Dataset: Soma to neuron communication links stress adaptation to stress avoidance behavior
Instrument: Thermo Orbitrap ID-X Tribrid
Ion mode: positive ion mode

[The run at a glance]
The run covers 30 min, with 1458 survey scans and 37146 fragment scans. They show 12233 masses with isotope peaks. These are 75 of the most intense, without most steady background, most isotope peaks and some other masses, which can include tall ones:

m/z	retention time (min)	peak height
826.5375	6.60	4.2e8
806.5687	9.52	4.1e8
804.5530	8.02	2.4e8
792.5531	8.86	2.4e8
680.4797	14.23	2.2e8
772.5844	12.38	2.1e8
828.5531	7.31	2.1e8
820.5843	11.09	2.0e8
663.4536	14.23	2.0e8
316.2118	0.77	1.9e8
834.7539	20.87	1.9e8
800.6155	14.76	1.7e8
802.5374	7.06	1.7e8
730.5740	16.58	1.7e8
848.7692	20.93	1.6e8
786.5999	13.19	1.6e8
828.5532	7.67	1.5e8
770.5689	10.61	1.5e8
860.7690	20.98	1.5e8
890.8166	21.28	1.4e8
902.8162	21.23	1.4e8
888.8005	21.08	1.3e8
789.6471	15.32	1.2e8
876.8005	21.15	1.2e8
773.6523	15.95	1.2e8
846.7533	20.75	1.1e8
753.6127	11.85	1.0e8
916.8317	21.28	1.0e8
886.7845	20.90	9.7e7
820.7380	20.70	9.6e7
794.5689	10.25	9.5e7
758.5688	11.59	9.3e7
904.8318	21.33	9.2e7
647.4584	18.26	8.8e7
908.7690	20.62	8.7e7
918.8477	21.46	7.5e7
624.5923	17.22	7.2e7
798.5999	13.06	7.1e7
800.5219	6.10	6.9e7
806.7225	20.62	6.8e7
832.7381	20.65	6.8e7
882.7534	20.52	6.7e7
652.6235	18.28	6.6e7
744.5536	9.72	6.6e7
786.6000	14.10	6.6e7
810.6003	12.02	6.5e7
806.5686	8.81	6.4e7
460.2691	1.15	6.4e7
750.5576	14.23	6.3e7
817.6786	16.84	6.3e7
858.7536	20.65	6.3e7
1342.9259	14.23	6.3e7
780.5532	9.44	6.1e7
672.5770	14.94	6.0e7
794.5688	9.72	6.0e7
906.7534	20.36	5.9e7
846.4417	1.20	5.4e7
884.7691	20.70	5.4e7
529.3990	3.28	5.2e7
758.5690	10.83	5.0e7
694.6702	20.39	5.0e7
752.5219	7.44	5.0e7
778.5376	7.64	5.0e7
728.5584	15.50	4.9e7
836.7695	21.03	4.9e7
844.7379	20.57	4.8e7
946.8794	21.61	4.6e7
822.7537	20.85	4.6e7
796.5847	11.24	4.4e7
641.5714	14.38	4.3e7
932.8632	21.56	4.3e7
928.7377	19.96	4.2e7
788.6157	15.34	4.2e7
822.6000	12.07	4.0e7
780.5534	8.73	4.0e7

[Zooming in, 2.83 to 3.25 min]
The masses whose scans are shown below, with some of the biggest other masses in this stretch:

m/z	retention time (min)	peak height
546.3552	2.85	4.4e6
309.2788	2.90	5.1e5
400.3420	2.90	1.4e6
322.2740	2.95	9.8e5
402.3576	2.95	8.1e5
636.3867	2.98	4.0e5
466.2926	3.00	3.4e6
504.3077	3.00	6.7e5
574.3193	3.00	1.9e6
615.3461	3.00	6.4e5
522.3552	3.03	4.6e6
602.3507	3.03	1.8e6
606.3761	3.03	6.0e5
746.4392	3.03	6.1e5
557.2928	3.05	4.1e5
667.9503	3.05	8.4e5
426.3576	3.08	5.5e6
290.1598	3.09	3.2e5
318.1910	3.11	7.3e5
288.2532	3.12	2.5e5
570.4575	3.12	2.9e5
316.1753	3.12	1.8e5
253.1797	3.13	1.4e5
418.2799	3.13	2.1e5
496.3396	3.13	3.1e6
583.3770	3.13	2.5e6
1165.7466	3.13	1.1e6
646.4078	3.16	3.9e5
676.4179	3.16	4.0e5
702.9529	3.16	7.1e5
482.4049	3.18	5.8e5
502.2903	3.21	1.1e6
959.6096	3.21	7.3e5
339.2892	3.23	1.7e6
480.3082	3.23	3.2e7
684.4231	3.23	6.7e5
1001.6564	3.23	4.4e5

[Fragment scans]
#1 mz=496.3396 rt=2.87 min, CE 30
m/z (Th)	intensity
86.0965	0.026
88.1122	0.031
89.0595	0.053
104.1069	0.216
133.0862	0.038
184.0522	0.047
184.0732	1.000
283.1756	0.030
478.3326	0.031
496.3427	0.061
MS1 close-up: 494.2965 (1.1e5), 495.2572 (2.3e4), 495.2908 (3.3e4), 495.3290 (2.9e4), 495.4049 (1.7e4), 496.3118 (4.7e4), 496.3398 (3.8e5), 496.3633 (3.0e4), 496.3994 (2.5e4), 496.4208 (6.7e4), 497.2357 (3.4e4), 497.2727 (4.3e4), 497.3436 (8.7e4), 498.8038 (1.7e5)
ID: Fragments are those of a lysophosphatidylcholine. Mass fits LPC 16:0, C24H50NO7P, as [M+H]+.
Annotated peaks:
- 496.3427 C24H51NO7P+ precursor
- 184.0732 C5H15NO4P+
- 104.1069 C5H14NO+

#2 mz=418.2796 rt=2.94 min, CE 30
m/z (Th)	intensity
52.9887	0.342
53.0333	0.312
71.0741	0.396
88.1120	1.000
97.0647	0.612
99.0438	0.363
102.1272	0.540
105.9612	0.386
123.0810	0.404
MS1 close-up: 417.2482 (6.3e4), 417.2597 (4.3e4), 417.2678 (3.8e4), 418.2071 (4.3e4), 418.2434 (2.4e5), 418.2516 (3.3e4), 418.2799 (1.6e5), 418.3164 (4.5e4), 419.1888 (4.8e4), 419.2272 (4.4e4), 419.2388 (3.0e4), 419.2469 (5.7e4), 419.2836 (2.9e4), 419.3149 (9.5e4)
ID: Ion formula probably C21H40NO7+. (p = 0.53) The spectrum may be mixed.
Annotated peaks:
- 123.0810 C8H11O+
- 102.1272 C6H16N+
- 99.0438 C5H7O2+
- 97.0647 C6H9O+
- 88.1120 C5H14N+

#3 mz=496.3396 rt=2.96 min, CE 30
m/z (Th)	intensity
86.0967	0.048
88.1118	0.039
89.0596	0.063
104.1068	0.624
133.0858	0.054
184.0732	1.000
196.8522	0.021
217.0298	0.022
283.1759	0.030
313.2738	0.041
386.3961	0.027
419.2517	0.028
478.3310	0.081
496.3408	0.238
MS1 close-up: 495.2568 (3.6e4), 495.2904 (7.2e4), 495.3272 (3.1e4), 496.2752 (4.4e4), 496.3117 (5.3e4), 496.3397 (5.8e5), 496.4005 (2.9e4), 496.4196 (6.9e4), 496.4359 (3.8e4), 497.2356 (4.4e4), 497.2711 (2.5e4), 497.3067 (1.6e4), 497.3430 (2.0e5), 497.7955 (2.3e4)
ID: Fragments are those of a lysophosphatidylcholine. Mass fits LPC 16:0, C24H50NO7P, as [M+H]+.
Annotated peaks:
- 496.3408 C24H51NO7P+ precursor
- 313.2738 C19H37O3+
- 184.0732 C5H15NO4P+
- 104.1068 C5H14NO+
- 86.0967 C5H12N+

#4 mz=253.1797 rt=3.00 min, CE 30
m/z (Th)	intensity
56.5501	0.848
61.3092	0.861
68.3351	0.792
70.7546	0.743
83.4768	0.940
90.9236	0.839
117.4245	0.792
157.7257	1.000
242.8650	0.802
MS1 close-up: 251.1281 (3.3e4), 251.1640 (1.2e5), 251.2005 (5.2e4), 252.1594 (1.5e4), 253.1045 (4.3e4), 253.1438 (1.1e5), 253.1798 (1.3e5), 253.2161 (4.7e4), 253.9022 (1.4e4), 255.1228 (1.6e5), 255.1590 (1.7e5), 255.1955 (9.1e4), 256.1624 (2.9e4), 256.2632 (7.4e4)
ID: Ion formula probably C15H25O3+. This scan alone may not settle the call. Much of the strong signal is not assigned to this ion. The spectrum may be mixed.

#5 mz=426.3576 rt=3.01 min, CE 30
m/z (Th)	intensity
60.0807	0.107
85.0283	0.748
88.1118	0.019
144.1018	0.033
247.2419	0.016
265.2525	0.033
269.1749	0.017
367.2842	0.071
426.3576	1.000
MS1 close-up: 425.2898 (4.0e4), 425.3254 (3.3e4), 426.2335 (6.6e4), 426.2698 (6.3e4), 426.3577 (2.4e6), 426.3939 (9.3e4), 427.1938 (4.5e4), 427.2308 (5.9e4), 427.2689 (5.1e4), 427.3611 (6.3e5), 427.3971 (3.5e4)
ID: Composition C25H48NO4+; not identified further. (p = 1.00). Class: Fatty Acyls.
Annotated peaks:
- 426.3576 C25H48NO4+ precursor
- 367.2842 C22H39O4+ (loss of C3H9N)
- 265.2525 C18H33O+
- 144.1018 C7H14NO2+
- 85.0283 C4H5O2+
- 60.0807 C3H10N+

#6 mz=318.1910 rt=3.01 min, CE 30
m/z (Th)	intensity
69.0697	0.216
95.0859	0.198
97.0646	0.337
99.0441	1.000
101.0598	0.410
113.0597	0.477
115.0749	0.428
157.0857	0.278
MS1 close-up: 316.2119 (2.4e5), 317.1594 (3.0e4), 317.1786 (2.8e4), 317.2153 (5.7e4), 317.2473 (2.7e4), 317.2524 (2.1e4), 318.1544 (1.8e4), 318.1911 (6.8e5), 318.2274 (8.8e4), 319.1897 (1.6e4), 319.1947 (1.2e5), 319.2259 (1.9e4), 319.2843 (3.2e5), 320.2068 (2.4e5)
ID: Composition C15H28NO6+; not identified further. (p = 0.99).
Annotated peaks:
- 157.0857 C8H13O3+
- 115.0749 C6H11O2+
- 113.0597 C6H9O2+
- 101.0598 C5H9O2+
- 99.0441 C5H7O2+
- 97.0646 C6H9O+
- 95.0859 C7H11+
- 69.0697 C5H9+

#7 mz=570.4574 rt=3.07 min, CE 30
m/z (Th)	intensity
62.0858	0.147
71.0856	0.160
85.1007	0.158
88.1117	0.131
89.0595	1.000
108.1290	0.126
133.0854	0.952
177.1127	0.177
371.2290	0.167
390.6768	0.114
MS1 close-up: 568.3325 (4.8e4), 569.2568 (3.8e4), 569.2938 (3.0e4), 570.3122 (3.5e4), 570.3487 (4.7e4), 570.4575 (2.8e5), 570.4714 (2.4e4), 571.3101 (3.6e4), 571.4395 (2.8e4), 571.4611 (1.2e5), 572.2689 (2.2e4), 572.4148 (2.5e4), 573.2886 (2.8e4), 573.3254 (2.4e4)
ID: Likely formula C29H60O9 ([M+NH4]+, ion C29H64NO9+). (p = 0.92). Class: Organooxygen compounds.
Annotated peaks:
- 177.1127 C8H17O4+
- 133.0854 C6H13O3+
- 89.0595 C4H9O2+
- 85.1007 C6H13+
- 71.0856 C5H11+
Ranked candidates for C29H60O9 [M+NH4]+:
- 26% CCCCCCCCCCCC(C)OCCOCCOCCOCCOCCOCCOCCOCCO
- 14% CCCCCCCCCCCCCOCCOCCOCCOCCOCCOCCOCCOCCO
- 4% CCCCCCCCCCC(CC)OCCOCCOCCOCCOCCOCCOCCOCCO (in silico)
- 3% CCCCCCC(CCCCCC)OCCOCCOCCOCCOCCOCCOCCOCCO (in silico)
- 53% other

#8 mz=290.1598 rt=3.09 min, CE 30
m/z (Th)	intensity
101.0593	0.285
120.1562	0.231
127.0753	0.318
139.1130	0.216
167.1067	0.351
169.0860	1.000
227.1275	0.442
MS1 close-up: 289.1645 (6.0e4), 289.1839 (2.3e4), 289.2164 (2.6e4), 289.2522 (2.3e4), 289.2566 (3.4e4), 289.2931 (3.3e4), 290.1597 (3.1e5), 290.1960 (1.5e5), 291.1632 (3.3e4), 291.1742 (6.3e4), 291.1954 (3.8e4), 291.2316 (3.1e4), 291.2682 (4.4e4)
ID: Likely formula C13H20O6 ([M+NH4]+, ion C13H24NO6+). (p = 0.84).
Annotated peaks:
- 227.1275 C12H19O4+ (loss of CH5NO2)
- 169.0860 C9H13O3+
- 167.1067 C10H15O2+
- 127.0753 C7H11O2+
- 101.0593 C5H9O2+

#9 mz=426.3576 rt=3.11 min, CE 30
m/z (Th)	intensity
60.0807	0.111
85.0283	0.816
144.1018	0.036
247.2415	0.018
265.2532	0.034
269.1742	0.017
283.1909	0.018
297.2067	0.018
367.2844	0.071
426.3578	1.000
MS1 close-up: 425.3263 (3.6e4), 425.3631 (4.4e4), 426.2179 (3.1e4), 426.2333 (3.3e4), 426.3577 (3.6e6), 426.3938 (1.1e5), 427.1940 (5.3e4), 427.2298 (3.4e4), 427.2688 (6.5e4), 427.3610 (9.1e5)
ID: Composition C25H48NO4+; not identified further. (p = 1.00). Class: Fatty Acyls.
Annotated peaks:
- 426.3578 C25H48NO4+ precursor
- 367.2844 C22H39O4+ (loss of C3H9N)
- 144.1018 C7H14NO2+
- 85.0283 C4H5O2+
- 60.0807 C3H10N+

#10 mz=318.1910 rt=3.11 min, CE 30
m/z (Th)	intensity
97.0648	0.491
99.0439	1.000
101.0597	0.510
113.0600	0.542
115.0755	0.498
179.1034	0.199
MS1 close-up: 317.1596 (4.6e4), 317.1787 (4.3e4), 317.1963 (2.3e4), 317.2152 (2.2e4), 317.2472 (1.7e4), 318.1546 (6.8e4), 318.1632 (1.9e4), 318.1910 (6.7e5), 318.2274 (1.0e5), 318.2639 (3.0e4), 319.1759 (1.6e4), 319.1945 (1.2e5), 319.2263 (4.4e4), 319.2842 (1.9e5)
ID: Likely formula C15H24O6 ([M+NH4]+, ion C15H28NO6+). (p = 0.87).
Annotated peaks:
- 115.0755 C6H11O2+
- 113.0600 C6H9O2+
- 101.0597 C5H9O2+
- 99.0439 C5H7O2+
- 97.0648 C6H9O+

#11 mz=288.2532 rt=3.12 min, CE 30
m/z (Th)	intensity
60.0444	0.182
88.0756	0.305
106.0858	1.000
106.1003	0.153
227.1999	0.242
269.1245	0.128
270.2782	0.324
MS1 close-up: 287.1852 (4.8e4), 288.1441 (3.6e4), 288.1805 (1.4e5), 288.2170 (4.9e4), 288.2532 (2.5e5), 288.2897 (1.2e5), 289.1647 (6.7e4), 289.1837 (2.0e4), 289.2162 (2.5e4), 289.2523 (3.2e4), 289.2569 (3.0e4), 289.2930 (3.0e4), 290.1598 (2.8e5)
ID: Lauryl diethanolamide, CCCCCCCCCCCC(=O)N(CCO)CCO or a close isomer (C16H33NO3, [M+H]+). (p = 0.95). Class: Fatty Acyls.
Annotated peaks:
- 227.1999 C14H27O2+ (loss of C2H7NO)
- 106.0858 C4H12NO2+
- 88.0756 C4H10NO+
- 60.0444 C2H6NO+
Ranked candidates for C16H33NO3 [M+H]+:
- 15% Lauryl diethanolamide, CCCCCCCCCCCC(=O)N(CCO)CCO
- 85% other

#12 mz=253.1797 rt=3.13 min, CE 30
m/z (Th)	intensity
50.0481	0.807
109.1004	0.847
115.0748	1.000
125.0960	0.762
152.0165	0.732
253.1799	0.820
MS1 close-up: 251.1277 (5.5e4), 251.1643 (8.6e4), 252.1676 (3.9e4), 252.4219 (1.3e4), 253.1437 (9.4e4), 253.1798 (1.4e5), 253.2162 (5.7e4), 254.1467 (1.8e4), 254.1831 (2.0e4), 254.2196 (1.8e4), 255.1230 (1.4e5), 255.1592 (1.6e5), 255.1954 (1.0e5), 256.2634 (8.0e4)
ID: Composition C15H25O3+; not identified further. (p = 0.95).
Annotated peaks:
- 253.1799 C15H25O3+ precursor
- 125.0960 C8H13O+
- 115.0748 C6H11O2+
- 109.1004 C8H13+
Ranked candidates for C15H24O3 [M+H]+:
- 18% Uvidin A, CC1(C)CCCC2(C)C1C(=O)C1OC1(C)C2CO
- 82% other

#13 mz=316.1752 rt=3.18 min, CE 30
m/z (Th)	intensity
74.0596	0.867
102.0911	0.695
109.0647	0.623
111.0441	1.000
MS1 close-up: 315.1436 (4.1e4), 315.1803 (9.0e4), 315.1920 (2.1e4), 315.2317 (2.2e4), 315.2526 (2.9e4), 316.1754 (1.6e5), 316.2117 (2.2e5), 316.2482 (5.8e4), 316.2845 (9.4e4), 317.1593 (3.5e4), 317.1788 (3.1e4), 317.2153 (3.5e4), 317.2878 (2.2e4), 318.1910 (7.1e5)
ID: Composition C15H26NO6+; not identified further. (p = 0.93).
Annotated peaks:
- 111.0441 C6H7O2+
- 109.0647 C7H9O+
- 102.0911 C5H12NO+
- 74.0596 C3H8NO+

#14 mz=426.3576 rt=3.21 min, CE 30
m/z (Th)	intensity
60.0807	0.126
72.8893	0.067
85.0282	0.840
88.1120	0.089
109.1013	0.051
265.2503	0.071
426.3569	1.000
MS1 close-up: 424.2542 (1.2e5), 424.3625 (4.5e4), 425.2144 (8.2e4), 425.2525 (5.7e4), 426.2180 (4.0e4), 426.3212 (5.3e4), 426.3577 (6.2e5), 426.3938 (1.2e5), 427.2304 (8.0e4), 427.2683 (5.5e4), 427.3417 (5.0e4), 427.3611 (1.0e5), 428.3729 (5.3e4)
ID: Composition C25H48NO4+; not identified further. (p = 1.00). Class: Fatty Acyls.
Annotated peaks:
- 426.3569 C25H48NO4+ precursor
- 109.1013 C8H13+
- 88.1120 C5H14N+
- 85.0282 C4H5O2+
- 60.0807 C3H10N+

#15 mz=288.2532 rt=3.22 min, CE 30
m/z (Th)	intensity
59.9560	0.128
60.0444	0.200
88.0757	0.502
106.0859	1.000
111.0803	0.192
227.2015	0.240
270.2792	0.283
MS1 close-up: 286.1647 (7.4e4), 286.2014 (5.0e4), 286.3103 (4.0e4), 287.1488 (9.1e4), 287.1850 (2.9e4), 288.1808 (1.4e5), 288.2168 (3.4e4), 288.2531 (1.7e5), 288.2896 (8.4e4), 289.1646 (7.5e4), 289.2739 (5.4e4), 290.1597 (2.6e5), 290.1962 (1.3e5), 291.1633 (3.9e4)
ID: Lauryl diethanolamide, CCCCCCCCCCCC(=O)N(CCO)CCO or a close isomer (C16H33NO3, [M+H]+). (p = 0.95). Class: Fatty Acyls.
Annotated peaks:
- 111.0803 C7H11O+
- 106.0859 C4H12NO2+
- 88.0757 C4H10NO+
- 60.0444 C2H6NO+
Ranked candidates for C16H33NO3 [M+H]+:
- 15% Lauryl diethanolamide, CCCCCCCCCCCC(=O)N(CCO)CCO
- 85% other

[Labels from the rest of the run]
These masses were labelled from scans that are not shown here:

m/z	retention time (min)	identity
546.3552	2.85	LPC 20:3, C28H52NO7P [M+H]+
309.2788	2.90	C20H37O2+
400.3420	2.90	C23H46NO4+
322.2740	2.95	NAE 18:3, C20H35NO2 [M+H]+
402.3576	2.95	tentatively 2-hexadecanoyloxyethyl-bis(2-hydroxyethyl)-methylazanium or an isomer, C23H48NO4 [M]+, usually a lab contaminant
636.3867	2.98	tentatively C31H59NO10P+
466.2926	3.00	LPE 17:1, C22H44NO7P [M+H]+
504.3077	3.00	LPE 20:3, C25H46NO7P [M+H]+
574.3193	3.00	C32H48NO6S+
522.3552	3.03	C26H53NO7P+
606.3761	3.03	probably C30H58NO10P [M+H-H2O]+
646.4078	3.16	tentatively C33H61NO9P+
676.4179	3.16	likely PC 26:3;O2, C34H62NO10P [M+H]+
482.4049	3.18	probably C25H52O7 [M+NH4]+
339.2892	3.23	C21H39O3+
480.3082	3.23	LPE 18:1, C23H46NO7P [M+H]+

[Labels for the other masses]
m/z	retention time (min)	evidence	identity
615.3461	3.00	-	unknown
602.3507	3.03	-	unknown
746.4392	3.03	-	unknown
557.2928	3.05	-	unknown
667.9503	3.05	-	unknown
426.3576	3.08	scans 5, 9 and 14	C25H48NO4+
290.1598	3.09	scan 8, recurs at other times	probably C13H20O6 [M+NH4]+ (perhaps background, or a peak's tail)
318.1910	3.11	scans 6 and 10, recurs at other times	probably C15H24O6 [M+NH4]+ (perhaps background, or a peak's tail)
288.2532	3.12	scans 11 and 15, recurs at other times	Lauryl diethanolamide or an isomer, C16H33NO3 [M+H]+, usually a lab contaminant (perhaps background, or a peak's tail)
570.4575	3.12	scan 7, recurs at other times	probably C29H60O9 [M+NH4]+ (perhaps background, or a peak's tail)
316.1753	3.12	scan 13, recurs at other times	C15H26NO6+ (perhaps background, or a peak's tail)
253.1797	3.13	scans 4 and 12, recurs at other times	tentatively C15H25O3+ (the spectrum may be mixed) (perhaps background, or a peak's tail)
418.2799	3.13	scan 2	tentatively C21H40NO7+ (the spectrum may be mixed)
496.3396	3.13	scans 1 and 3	LPC 16:0, C24H50NO7P [M+H]+
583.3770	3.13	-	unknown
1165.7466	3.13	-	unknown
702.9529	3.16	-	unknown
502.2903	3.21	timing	probably [M+Na]+ of the molecule that gives 480.3082 (LPE 18:1)
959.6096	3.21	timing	probably [2M+H]+ of the molecule that gives 480.3082 (LPE 18:1)
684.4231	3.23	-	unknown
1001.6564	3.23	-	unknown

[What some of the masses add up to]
- At 3.23 min, 3 masses probably come from one molecule, LPE 18:1 (C23H46NO7P): 480.3082 [M+H]+, 502.2903 [M+Na]+ and 959.6096 [2M+H]+.